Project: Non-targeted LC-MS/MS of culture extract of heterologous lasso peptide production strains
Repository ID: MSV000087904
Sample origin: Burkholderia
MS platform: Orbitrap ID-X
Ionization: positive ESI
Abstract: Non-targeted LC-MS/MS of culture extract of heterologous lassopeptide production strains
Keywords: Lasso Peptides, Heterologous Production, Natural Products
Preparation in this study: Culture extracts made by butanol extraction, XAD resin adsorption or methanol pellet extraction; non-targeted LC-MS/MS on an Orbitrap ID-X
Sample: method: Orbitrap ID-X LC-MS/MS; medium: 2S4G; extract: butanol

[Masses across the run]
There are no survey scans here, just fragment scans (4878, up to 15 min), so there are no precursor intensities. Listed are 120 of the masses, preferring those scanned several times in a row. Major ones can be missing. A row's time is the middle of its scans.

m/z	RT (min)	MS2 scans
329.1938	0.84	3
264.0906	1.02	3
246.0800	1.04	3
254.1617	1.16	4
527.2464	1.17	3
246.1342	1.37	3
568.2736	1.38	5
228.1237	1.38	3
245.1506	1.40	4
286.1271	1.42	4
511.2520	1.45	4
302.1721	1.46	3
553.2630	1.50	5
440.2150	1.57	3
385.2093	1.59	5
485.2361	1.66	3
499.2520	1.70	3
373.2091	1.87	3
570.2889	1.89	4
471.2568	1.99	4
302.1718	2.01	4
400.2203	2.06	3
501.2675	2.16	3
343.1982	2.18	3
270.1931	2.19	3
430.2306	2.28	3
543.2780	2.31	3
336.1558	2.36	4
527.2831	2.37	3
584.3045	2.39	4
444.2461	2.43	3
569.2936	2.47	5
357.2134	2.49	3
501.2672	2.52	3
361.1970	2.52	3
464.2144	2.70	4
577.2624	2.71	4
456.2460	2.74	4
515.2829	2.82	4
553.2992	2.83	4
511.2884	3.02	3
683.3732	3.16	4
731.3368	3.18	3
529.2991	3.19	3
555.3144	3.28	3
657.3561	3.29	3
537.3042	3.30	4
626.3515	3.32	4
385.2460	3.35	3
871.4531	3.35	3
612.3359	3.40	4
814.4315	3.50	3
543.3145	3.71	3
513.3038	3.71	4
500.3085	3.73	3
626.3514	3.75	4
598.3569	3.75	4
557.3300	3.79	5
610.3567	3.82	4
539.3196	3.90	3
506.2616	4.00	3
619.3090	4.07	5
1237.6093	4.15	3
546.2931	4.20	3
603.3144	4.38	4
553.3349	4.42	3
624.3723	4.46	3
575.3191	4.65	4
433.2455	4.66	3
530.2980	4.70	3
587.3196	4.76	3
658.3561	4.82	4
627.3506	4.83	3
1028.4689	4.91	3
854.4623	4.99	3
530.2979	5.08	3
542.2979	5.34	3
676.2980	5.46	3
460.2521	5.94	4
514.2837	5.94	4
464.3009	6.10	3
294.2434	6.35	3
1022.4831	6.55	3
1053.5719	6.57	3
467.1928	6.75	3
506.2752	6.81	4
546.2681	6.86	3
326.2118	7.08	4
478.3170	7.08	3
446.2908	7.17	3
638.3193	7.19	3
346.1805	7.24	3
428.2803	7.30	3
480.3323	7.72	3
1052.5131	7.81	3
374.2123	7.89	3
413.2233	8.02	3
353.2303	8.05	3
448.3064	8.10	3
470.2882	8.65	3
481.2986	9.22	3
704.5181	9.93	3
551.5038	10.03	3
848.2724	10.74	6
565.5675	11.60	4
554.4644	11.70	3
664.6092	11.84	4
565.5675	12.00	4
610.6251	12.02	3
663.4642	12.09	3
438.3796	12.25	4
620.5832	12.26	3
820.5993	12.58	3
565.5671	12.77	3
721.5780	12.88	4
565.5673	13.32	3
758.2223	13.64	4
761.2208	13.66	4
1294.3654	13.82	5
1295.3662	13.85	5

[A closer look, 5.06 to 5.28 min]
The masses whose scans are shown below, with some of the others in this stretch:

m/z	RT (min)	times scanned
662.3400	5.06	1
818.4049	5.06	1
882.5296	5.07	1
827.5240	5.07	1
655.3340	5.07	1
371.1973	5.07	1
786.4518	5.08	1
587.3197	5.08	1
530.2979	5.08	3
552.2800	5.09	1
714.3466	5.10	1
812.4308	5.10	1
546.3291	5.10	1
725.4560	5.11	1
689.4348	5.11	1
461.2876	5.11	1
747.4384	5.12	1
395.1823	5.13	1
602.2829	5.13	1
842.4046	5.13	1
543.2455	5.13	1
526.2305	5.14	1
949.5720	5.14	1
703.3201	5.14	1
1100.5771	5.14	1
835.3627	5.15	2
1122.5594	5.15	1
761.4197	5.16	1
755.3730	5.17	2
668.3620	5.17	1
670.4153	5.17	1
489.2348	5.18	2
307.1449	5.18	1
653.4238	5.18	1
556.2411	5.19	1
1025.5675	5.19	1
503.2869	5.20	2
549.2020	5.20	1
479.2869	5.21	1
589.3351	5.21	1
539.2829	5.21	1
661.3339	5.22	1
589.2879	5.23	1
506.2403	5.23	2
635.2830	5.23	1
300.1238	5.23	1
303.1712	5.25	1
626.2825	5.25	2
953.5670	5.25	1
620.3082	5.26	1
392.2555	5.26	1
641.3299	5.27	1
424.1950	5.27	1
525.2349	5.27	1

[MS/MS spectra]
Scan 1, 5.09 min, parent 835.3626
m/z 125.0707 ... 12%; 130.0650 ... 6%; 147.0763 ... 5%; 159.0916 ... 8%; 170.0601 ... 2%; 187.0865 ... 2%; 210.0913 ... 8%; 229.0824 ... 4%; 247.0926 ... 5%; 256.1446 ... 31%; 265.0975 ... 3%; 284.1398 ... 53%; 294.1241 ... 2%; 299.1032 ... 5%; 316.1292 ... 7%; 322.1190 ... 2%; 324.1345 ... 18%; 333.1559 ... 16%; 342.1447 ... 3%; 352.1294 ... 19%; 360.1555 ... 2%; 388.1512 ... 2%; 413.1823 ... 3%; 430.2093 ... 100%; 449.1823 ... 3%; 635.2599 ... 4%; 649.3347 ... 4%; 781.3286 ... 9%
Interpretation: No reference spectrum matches. No formula scored well. Low-mass fragments fit 159.0916 C10H11N2+, 147.0763 C5H11N2O3+, 130.0650 C9H8N+, 125.0707 C6H9N2O+.

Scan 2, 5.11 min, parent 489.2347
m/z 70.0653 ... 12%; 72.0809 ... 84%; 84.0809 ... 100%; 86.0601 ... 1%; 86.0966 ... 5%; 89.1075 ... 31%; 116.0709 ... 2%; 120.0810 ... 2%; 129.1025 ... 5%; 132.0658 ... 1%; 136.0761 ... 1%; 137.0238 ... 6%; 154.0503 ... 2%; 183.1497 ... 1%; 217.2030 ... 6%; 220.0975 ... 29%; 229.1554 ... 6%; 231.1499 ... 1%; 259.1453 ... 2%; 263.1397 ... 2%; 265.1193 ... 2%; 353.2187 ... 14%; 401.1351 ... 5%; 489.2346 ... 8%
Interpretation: Likely Cepaciachelin, NCCCCNC(=O)C(CCCCNC(=O)c1cccc(O)c1O)NC(=O)c1cccc(O)c1O (C24H32N4O7, [M+H]+). Confidence 0.73.
Peaks: 489.2346 C24H33N4O7+ precursor; 401.1351 C20H21N2O7+ (*C(=O)C(CCCCNC(=O)c1cccc(O)c1O)NC(=O)c1cccc(O)c1O); 353.2187 C17H29N4O4+; 229.1554 C11H21N2O3+; 220.0975 C12H14NO3+; 217.2030 C10H25N4O+; 137.0238 C7H5O3+ (*C(=O)c1cccc(O)c1O); 129.1025 C6H13N2O+; 89.1075 C4H13N2+ (*NCCCCN); 86.0966 C5H12N+; 84.0809 C5H10N+; 72.0809 C4H10N+ (*CCCCN); 70.0653 C4H8N+
Chance of each structure for C24H32N4O7 [M+H]+: Cepaciachelin, NCCCCNC(=O)C(CCCCNC(=O)c1cccc(O)c1O)NC(=O)c1cccc(O)c1O: 0.73; none of these: 0.27

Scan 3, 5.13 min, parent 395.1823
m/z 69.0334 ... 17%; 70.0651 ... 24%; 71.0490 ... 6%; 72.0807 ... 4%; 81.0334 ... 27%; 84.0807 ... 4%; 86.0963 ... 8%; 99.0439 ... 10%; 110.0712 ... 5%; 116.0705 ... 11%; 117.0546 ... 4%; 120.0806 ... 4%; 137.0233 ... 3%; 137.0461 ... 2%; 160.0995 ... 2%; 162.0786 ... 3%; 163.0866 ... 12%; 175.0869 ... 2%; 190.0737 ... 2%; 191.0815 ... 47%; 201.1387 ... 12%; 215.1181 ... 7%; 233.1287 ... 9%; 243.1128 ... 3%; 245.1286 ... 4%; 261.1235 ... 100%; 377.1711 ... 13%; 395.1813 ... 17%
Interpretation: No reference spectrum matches. Tentative formulas, best first: C19H27N2O7+ 0.73. If right, neutral C19H26N2O7, [M+H]+. Under C19H27N2O7+: assigned ions: 377.1711 C19H25N2O6+, 261.1235 C14H17N2O3+, 245.1286 C14H17N2O2+, 233.1287 C13H17N2O2+, 215.1181 C13H15N2O+, 201.1387 C13H17N2+, 191.0815 C10H11N2O2+, 163.0866 C9H11N2O+, 120.0806 C8H10N+, 116.0705 C5H10NO2+, 99.0439 C5H7O2+, 86.0963 C5H12N+, 81.0334 C5H5O+, 71.0490 C4H7O+, 70.0651 C4H8N+, 69.0334 C4H5O+. Mass differences fit H2O to 377.1711.

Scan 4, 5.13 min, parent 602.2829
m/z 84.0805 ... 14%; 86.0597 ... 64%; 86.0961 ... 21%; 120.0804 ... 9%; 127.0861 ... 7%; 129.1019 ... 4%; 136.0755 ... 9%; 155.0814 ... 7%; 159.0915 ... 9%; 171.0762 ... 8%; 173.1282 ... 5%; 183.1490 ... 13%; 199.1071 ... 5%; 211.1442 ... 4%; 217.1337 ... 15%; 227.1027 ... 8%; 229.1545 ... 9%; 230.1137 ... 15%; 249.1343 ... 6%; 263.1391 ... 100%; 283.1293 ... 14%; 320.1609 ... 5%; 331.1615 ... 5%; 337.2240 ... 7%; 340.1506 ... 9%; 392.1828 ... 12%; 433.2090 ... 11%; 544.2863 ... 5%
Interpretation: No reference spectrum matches. No formula scored well. Low-mass fragments fit 171.0762 C7H11N2O3+, 159.0915 C10H11N2+, 155.0814 C7H11N2O2+, 136.0755 C8H10NO+, 120.0804 C8H10N+, 86.0961 C5H12N+, 86.0597 C4H8NO+, 84.0805 C5H10N+. Commonly read as 86.0961 (leucine or isoleucine immonium), though other structures fit.

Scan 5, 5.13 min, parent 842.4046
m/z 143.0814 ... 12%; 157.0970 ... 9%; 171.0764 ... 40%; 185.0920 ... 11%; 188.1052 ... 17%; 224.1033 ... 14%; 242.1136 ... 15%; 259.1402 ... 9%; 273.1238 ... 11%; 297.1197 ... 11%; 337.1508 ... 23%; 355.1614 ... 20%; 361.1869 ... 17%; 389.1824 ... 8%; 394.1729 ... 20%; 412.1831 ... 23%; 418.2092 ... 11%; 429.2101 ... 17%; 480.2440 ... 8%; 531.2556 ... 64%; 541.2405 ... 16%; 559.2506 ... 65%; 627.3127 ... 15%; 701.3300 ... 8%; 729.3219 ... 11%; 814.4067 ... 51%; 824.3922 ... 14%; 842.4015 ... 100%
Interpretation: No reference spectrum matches. No formula scored well. Mass differences fit H2O to 824.3922, CO to 814.4067. Low-mass fragments fit 171.0764 C7H11N2O3+, 157.0970 C7H13N2O2+, 143.0814 C6H11N2O2+.

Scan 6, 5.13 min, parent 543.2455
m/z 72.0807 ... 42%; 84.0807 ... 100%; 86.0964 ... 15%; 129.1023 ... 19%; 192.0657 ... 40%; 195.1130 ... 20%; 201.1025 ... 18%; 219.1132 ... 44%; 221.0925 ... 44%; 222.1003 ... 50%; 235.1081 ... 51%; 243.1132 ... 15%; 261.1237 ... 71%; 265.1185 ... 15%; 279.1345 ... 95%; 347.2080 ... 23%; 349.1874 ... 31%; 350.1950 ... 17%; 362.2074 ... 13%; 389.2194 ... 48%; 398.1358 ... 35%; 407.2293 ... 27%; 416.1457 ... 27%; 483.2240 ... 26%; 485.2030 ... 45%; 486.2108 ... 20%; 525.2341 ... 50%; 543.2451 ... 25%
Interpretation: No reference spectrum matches. Tentative formulas, best first: C27H35N4O8+ 0.47. Mass differences fit H2O to 525.2341, C2H4O2 to 483.2240. Low-mass fragments fit 129.1023 C6H13N2O+, 86.0964 C5H12N+, 84.0807 C5H10N+, 72.0807 C4H10N+. Commonly read as 86.0964 (leucine or isoleucine immonium), 84.0807 (lysine or pipecolate immonium), though other structures fit.

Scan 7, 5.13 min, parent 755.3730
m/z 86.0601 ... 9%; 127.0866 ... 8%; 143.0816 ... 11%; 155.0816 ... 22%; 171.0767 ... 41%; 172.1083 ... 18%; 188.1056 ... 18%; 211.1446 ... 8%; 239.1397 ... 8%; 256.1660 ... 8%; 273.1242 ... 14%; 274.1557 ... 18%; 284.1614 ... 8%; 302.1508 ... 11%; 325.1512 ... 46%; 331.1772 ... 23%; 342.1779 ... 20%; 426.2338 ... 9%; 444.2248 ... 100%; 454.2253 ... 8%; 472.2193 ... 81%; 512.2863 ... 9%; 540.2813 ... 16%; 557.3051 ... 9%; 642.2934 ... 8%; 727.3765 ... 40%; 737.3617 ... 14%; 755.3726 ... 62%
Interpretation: Tentative composition C36H51N8O10+. Another ion of the same compound would help confirm this. Confidence 0.69.
Peaks: 755.3726 C36H51N8O10+ precursor; 737.3617 C36H49N8O9+; 727.3765 C35H51N8O9+; 642.2934 C35H40N5O7+; 342.1779 C14H24N5O5+; 331.1772 C17H23N4O3+; 302.1508 C16H20N3O3+; 274.1557 C15H20N3O2+; 273.1242 C15H17N2O3+; 256.1660 C12H22N3O3+; 239.1397 C12H19N2O3+; 211.1446 C11H19N2O2+; 188.1056 C10H12N4+•; 172.1083 C7H14N3O2+; 171.0767 C7H11N2O3+; 155.0816 C7H11N2O2+; 143.0816 C6H11N2O2+; 127.0866 C6H11N2O+; 86.0601 C4H8NO+

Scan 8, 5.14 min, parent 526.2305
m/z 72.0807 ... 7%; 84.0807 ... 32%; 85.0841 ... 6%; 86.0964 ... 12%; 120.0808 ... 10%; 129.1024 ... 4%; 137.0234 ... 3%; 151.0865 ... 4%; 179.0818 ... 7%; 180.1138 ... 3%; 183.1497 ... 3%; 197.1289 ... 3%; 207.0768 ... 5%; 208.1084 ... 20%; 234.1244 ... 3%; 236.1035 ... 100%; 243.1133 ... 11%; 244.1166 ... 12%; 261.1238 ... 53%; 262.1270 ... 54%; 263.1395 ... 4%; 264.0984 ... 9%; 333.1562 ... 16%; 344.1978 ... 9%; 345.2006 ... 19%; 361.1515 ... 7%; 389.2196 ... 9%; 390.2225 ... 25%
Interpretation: Ion C26H32N5O7+, likely [M+H]+ of C26H31N5O7; structure open. Confidence 0.80.
Peaks: 389.2196 C20H29N4O4+; 361.1515 C17H21N4O5+; 344.1978 C19H26N3O3+; 333.1562 C16H21N4O4+; 264.0984 C12H14N3O4+; 261.1238 C14H17N2O3+; 244.1166 C9H16N4O4+•; 243.1133 C14H15N2O2+; 236.1035 C11H14N3O3+; 208.1084 C10H14N3O2+; 207.0768 C10H11N2O3+; 179.0818 C9H11N2O2+; 120.0808 C8H10N+; 86.0964 C5H12N+; 84.0807 C5H10N+; 72.0807 C4H10N+

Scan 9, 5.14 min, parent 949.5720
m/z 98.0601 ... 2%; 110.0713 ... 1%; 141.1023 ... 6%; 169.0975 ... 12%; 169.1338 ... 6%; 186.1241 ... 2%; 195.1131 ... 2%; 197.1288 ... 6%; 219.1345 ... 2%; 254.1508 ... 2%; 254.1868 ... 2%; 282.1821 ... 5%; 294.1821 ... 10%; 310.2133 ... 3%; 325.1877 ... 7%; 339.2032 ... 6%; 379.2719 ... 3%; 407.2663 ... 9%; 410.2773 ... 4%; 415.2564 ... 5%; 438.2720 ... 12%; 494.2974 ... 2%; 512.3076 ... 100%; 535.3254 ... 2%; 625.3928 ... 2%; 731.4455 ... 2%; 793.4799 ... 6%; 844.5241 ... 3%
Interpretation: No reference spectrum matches. No formula scored well. Low-mass fragments fit 169.1338 C9H17N2O+, 169.0975 C8H13N2O2+, 141.1023 C7H13N2O+.

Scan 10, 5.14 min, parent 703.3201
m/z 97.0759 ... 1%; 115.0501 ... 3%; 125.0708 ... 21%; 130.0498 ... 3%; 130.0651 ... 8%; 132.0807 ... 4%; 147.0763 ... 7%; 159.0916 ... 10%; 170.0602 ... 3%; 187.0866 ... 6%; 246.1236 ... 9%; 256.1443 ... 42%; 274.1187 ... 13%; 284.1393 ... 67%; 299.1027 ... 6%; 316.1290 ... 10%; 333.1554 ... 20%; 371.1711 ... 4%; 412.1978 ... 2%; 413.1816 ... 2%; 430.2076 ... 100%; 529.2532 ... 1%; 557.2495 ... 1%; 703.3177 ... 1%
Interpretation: Likely NC(=O)CCC(NC(=O)C(Cc1c[nH]c2ccccc12)NC(=O)C1CCCN1C(=O)C(Cc1c[nH]c2ccccc12)NC(=O)C(N)CO)C(=O)O or a close isomer (C35H42N8O8, [M+H]+). Confidence 0.74.
Peaks: 703.3177 C35H43N8O8+ precursor; 430.2076 C21H28N5O5+; 316.1290 C16H18N3O4+; 299.1027 C16H15N2O4+; 284.1393 C16H18N3O2+; 274.1187 C14H16N3O3+; 256.1443 C15H18N3O+; 246.1236 C13H16N3O2+; 187.0866 C11H11N2O+; 159.0916 C10H11N2+; 147.0763 C5H11N2O3+; 130.0651 C9H8N+; 125.0708 C6H9N2O+

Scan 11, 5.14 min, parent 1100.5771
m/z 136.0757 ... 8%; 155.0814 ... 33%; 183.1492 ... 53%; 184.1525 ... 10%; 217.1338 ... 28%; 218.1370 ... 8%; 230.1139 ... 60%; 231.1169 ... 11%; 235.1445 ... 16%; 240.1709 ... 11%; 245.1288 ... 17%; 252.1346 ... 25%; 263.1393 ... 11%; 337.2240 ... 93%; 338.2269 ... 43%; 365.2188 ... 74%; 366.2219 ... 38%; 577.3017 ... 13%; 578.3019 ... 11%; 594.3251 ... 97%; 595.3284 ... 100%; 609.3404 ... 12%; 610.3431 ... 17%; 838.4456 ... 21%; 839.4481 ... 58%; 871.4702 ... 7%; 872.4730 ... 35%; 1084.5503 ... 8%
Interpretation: Ion formula C55H78N11O13+; adduct and structure open. Confidence 0.98. Class: Carboxylic acids and derivatives.
Peaks: 1084.5503 C54H74N11O13+; 337.2240 C17H29N4O3+; 263.1393 C14H19N2O3+; 252.1346 C12H18N3O3+; 245.1288 C14H17N2O2+; 240.1709 C12H22N3O2+; 235.1445 C13H19N2O2+; 230.1139 C9H16N3O4+; 217.1338 C13H17N2O+; 183.1492 C10H19N2O+; 155.0814 C7H11N2O2+; 136.0757 C8H10NO+

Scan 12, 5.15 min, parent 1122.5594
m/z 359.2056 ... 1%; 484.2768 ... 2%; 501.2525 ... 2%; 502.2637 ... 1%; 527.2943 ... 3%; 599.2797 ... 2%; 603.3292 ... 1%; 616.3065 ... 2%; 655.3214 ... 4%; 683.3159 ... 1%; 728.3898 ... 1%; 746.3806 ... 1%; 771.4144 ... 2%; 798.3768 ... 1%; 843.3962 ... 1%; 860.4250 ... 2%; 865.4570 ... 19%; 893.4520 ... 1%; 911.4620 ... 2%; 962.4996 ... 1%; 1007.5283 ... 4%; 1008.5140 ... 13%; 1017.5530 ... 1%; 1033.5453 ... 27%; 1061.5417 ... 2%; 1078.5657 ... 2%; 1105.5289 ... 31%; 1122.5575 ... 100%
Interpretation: [M+Na]+ of C55H77N11O13; a weak lead is CCC(C)C(NC(=O)C1CCCN1C(=O)CNC(=O)C1CCCN1C(=O)C(Cc1ccccc1)NC(=O)C1CCCN1C(=O)C(Cc1ccc(O)cc1)NC(=O)C(N)C(C)C)C(=O)N1CCCC1C(=O)NC(CC(N)=O)C(=O)O or something close to it. Another ion of the same compound would help confirm this. Confidence 0.54.
Peaks: 1122.5575 C55H77N11NaO13+ precursor; 1105.5289 C55H74N10NaO13+; 1078.5657 C54H77N11NaO11+; 1061.5417 C54H74N10NaO11+; 1007.5283 C54H71N8O11+

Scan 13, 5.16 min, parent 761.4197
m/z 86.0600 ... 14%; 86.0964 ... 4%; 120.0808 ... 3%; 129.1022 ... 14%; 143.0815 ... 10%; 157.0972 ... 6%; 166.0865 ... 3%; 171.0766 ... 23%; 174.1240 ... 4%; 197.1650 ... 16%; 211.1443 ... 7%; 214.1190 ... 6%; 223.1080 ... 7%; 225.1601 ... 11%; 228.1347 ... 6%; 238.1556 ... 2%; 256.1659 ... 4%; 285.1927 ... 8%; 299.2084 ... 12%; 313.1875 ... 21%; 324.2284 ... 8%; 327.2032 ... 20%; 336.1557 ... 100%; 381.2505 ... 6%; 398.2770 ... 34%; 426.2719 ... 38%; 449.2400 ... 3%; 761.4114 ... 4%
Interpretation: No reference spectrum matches. No formula scored well. Low-mass fragments fit 171.0766 C7H11N2O3+, 157.0972 C7H13N2O2+, 143.0815 C6H11N2O2+, 129.1022 C6H13N2O+, 86.0600 C4H8NO+.

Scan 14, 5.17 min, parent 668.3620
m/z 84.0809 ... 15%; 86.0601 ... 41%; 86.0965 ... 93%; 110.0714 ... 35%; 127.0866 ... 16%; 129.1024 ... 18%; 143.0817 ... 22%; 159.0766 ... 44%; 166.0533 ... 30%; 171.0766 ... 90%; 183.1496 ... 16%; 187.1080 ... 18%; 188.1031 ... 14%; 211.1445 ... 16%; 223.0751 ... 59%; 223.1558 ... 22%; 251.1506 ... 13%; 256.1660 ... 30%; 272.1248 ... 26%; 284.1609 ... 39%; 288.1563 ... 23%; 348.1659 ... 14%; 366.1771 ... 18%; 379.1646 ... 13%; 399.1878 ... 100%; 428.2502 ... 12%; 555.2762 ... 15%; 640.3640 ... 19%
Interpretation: Ion C30H50N7O10+, likely [M+H]+ of C30H49N7O10; structure open. Confidence 0.96. Class: Carboxylic acids and derivatives.
Peaks: 555.2762 C24H39N6O9+; 399.1878 C17H27N4O7+; 256.1660 C12H22N3O3+; 251.1506 C12H19N4O2+; 223.1558 C11H19N4O+; 223.0751 C15H11O2+; 211.1445 C11H19N2O2+; 188.1031 C7H14N3O3+; 187.1080 C8H15N2O3+; 183.1496 C10H19N2O+; 171.0766 C7H11N2O3+; 166.0533 C11H6N2+•; 159.0766 C6H11N2O3+; 143.0817 C6H11N2O2+; 129.1024 C6H13N2O+; 127.0866 C6H11N2O+; 110.0714 C5H8N3+; 86.0965 C5H12N+; 86.0601 C4H8NO+; 84.0809 C5H10N+

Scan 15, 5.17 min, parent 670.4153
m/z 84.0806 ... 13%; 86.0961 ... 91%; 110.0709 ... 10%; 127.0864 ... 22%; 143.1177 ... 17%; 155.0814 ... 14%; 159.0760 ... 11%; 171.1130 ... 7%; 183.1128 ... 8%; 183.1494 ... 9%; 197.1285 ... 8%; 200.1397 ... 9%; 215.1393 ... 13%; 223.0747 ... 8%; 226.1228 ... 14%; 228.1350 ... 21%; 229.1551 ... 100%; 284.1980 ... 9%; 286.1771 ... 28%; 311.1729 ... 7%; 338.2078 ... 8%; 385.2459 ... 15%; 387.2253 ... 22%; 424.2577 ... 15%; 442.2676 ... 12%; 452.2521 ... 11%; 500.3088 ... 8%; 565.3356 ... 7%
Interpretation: Tentative composition C31H56N7O9+. Confidence 0.57.
Peaks: 565.3356 C27H45N6O7+; 500.3088 C23H42N5O7+; 424.2577 C22H36N2O6+•; 229.1551 C11H21N2O3+; 228.1350 C10H18N3O3+; 226.1228 C15H16NO+; 223.0747 C15H11O2+; 215.1393 C10H19N2O3+; 200.1397 C9H18N3O2+; 197.1285 C10H17N2O2+; 183.1494 C10H19N2O+; 183.1128 C9H15N2O2+; 171.1130 C8H15N2O2+; 159.0760 C6H11N2O3+; 155.0814 C7H11N2O2+; 143.1177 C7H15N2O+; 127.0864 C6H11N2O+; 110.0709 C5H8N3+; 86.0961 C5H12N+; 84.0806 C5H10N+

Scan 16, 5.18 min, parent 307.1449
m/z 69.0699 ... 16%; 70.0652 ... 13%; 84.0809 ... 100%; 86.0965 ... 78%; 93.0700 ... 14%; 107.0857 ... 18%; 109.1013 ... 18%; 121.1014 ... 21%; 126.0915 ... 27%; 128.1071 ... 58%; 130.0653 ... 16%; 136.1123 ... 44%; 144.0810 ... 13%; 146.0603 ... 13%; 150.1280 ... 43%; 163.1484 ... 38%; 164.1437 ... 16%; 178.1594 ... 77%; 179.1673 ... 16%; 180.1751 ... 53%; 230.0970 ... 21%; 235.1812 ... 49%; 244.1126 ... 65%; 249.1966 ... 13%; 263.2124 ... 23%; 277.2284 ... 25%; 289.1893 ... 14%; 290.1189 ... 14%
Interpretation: Tentative composition C19H19N2O2+. This spectrum alone may not be enough to confirm it. Confidence 0.66.
Peaks: 290.1189 C19H16NO2+; 244.1126 C18H14N+; 230.0970 C17H12N+; 146.0603 C9H8NO+; 144.0810 C10H10N+; 136.1123 C9H14N+; 130.0653 C9H8N+; 126.0915 C7H12NO+; 121.1014 C9H13+; 109.1013 C8H13+; 107.0857 C8H11+; 93.0700 C7H9+; 86.0965 C5H12N+; 84.0809 C5H10N+; 70.0652 C4H8N+; 69.0699 C5H9+
Chance of each structure for C19H18N2O2 [M+H]+: COc1nc(Cc2ccccc2)c(=O)[nH]c1Cc1ccccc1: 0.34; none of these: 0.66

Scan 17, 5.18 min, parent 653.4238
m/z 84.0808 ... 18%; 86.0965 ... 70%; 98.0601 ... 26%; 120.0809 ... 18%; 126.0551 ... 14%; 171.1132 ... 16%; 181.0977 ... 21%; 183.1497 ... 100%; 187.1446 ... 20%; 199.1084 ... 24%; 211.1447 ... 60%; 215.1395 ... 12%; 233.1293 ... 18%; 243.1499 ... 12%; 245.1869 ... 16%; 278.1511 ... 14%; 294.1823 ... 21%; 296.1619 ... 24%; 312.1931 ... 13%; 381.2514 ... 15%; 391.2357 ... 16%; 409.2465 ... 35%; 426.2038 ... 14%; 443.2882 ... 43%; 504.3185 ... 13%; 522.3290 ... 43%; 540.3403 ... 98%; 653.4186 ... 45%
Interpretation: [M+H]+ of C32H56N6O8; a weak lead is CCC(C)C(N)C(=O)N1CCCC1C(=O)NC(C(=O)N1CCCC1C(=O)NC(C(=O)NC(CC(C)C)C(=O)O)C(C)CC)C(C)O or something close to it. Confidence 0.51. Class: Polypeptides.
Peaks: 653.4186 C32H57N6O8+ precursor; 540.3403 C26H46N5O7+; 522.3290 C26H44N5O6+; 504.3185 C26H42N5O5+; 294.1823 C15H24N3O3+; 245.1869 C12H25N2O3+; 243.1499 C15H19N2O+; 233.1293 C13H17N2O2+; 215.1395 C10H19N2O3+; 211.1447 C11H19N2O2+; 199.1084 C9H15N2O3+; 187.1446 C9H19N2O2+; 183.1497 C10H19N2O+; 181.0977 C9H13N2O2+; 171.1132 C8H15N2O2+; 126.0551 C6H8NO2+; 120.0809 C8H10N+; 98.0601 C5H8NO+; 86.0965 C5H12N+; 84.0808 C5H10N+

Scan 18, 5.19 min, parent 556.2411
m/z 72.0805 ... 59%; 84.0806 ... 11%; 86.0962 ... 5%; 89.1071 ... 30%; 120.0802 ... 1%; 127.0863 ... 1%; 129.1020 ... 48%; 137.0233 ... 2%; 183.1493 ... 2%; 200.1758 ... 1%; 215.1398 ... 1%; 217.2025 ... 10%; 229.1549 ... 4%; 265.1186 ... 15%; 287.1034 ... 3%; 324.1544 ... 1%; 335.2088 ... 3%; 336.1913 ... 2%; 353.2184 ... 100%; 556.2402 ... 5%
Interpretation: Ion C27H34N5O8+, likely [M+H]+ of C27H33N5O8; structure open. Confidence 0.76.
Peaks: 556.2402 C27H34N5O8+ precursor; 353.2184 C17H29N4O4+; 265.1186 C13H17N2O4+; 217.2025 C10H25N4O+; 129.1020 C6H13N2O+; 89.1071 C4H13N2+; 86.0962 C5H12N+; 84.0806 C5H10N+; 72.0805 C4H10N+

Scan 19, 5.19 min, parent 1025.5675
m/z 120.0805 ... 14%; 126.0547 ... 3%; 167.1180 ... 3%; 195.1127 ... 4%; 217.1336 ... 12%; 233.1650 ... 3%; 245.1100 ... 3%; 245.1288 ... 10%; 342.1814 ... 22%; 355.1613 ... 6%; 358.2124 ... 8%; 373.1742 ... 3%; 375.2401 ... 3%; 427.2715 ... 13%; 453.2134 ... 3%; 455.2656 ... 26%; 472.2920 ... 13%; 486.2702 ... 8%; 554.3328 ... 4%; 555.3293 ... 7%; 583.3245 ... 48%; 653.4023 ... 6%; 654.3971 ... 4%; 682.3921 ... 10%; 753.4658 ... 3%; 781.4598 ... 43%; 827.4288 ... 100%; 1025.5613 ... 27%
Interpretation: Tentative composition C50H77N10O13+. Confidence 0.55.
Peaks: 1025.5613 C50H77N10O13+ precursor; 427.2715 C24H35N4O3+; 358.2124 C20H28N3O3+; 342.1814 C19H24N3O3+; 245.1288 C14H17N2O2+; 217.1336 C13H17N2O+; 120.0805 C8H10N+

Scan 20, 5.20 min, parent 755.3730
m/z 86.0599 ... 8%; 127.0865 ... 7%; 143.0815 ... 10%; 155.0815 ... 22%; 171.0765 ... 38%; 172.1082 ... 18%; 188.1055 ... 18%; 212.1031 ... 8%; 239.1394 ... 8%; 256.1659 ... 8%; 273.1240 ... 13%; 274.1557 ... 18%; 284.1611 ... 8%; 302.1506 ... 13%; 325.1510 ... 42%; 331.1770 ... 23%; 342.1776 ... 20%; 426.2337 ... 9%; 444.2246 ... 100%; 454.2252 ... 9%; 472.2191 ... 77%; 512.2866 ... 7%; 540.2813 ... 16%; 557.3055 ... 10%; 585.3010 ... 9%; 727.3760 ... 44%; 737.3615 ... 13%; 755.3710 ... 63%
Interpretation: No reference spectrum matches. No formula scored well. Mass differences fit H2O to 737.3615, CO to 727.3760. Low-mass fragments fit 172.1082 C7H14N3O2+, 171.0765 C7H11N2O3+, 155.0815 C7H11N2O2+, 143.0815 C6H11N2O2+, 127.0865 C6H11N2O+, 86.0599 C4H8NO+.

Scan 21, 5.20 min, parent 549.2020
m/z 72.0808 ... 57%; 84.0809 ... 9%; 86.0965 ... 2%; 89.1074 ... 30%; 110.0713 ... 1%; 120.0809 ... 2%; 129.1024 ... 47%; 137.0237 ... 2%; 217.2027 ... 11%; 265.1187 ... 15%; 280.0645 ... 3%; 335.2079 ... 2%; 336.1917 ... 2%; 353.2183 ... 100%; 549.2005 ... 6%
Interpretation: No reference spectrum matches. Tentative formulas, best first: C25H33N4O8S+ 0.13. Low-mass fragments fit 129.1024 C6H13N2O+, 89.1074 C4H13N2+, 84.0809 C5H10N+, 72.0808 C4H10N+.

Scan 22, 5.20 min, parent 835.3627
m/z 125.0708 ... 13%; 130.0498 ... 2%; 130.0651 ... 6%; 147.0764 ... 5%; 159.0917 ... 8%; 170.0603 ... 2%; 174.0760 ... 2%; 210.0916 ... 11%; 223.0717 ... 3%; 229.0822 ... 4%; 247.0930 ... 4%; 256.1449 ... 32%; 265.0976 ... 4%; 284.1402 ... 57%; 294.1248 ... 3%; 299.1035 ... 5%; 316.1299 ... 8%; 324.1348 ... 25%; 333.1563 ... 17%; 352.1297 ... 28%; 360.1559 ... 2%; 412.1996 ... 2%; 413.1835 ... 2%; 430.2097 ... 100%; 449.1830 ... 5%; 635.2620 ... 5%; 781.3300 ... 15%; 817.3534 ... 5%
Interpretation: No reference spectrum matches. No formula scored well. Mass differences fit 3 H2O to 781.3300. Low-mass fragments fit 159.0917 C10H11N2+, 147.0764 C5H11N2O3+, 130.0651 C9H8N+, 125.0708 C6H9N2O+.

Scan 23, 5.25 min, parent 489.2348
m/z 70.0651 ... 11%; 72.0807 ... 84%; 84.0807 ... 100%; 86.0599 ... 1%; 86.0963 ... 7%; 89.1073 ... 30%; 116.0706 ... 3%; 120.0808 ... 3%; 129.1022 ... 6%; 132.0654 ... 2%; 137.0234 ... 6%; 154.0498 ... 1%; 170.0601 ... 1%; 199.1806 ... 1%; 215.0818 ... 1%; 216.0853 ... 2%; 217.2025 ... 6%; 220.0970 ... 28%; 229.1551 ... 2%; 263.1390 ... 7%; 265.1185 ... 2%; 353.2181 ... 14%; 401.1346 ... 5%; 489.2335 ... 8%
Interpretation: Likely Cepaciachelin, NCCCCNC(=O)C(CCCCNC(=O)c1cccc(O)c1O)NC(=O)c1cccc(O)c1O (C24H32N4O7, [M+H]+). Confidence 0.72.
Peaks: 489.2335 C24H33N4O7+ precursor; 401.1346 C20H21N2O7+ (*C(=O)C(CCCCNC(=O)c1cccc(O)c1O)NC(=O)c1cccc(O)c1O); 353.2181 C17H29N4O4+; 263.1390 C14H19N2O3+; 220.0970 C12H14NO3+; 217.2025 C10H25N4O+; 137.0234 C7H5O3+ (*C(=O)c1cccc(O)c1O); 129.1022 C6H13N2O+; 89.1073 C4H13N2+ (*NCCCCN); 86.0963 C5H12N+; 84.0807 C5H10N+; 72.0807 C4H10N+ (*CCCCN); 70.0651 C4H8N+
Chance of each structure for C24H32N4O7 [M+H]+: Cepaciachelin, NCCCCNC(=O)C(CCCCNC(=O)c1cccc(O)c1O)NC(=O)c1cccc(O)c1O: 0.72; none of these: 0.28

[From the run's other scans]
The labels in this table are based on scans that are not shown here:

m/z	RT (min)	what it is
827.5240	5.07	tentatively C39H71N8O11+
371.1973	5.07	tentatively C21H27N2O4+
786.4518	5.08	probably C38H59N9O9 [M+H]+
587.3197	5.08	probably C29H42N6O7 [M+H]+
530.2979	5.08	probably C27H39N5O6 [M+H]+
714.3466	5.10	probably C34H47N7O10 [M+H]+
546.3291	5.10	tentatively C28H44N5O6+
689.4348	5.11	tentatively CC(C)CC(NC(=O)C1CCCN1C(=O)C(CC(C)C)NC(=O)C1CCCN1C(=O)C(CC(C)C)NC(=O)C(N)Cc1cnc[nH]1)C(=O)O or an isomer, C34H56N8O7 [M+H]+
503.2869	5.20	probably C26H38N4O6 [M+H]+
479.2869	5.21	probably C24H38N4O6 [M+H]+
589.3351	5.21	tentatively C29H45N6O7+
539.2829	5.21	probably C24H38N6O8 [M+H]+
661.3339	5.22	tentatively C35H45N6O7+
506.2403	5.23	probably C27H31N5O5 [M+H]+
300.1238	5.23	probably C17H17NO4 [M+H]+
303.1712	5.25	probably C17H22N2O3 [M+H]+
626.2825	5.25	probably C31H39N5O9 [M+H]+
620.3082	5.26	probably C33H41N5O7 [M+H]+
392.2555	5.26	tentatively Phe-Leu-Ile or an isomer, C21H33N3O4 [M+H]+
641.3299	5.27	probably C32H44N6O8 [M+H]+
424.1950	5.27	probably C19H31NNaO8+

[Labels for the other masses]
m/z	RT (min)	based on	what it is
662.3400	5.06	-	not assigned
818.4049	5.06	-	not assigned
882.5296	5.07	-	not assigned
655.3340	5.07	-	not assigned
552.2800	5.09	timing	probably [M+Na]+ of the molecule that gives 530.2979 (C27H39N5O6)
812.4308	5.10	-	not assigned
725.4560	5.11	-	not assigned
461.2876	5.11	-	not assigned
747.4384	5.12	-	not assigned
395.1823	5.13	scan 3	not assigned
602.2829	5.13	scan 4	not assigned
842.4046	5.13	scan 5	not assigned
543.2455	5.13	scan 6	not assigned
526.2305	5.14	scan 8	probably C26H31N5O7 [M+H]+
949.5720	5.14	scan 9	not assigned
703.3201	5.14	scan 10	likely NC(=O)CCC(NC(=O)C(Cc1c[nH]c2ccccc12)NC(=O)C1CCCN1C(=O)C(Cc1c[nH]c2ccccc12)NC(=O)C(N)CO)C(=O)O or an isomer, C35H42N8O8 [M+H]+
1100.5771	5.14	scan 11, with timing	probably [M+H]+ of the molecule that gives 1122.5594 (C55H77N11O13)
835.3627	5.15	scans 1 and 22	not assigned
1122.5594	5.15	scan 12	tentatively CCC(C)C(NC(=O)C1CCCN1C(=O)CNC(=O)C1CCCN1C(=O)C(Cc1ccccc1)NC(=O)C1CCCN1C(=O)C(Cc1ccc(O)cc1)NC(=O)C(N)C(C)C)C(=O)N1CCCC1C(=O)NC(CC(N)=O)C(=O)O or an isomer, C55H77N11O13 [M+Na]+
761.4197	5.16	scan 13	not assigned
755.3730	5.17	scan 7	tentatively C36H51N8O10+
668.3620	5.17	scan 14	probably C30H49N7O10 [M+H]+
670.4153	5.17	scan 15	tentatively C31H56N7O9+
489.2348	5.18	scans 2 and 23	likely Cepaciachelin, C24H32N4O7 [M+H]+
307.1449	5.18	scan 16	tentatively C19H19N2O2+
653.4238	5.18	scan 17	tentatively CCC(C)C(N)C(=O)N1CCCC1C(=O)NC(C(=O)N1CCCC1C(=O)NC(C(=O)NC(CC(C)C)C(=O)O)C(C)CC)C(C)O or an isomer, C32H56N6O8 [M+H]+
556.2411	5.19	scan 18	probably C27H33N5O8 [M+H]+
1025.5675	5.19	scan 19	tentatively C50H77N10O13+
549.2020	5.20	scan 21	not assigned
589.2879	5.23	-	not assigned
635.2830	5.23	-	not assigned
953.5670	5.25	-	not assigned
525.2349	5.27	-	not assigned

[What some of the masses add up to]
- At 5.08 min, 2 masses probably come from one molecule, C27H39N5O6: 530.2979 [M+H]+ and 552.2800 [M+Na]+.
- At 5.15 min, 2 masses probably come from one molecule, tentatively CCC(C)C(NC(=O)C1CCCN1C(=O)CNC(=O)C1CCCN1C(=O)C(Cc1ccccc1)NC(=O)C1CCCN1C(=O)C(Cc1ccc(O)cc1)NC(=O)C(N)C(C)C)C(=O)N1CCCC1C(=O)NC(CC(N)=O)C(=O)O or an isomer (C55H77N11O13): 1122.5594 [M+Na]+ and 1100.5771 [M+H]+.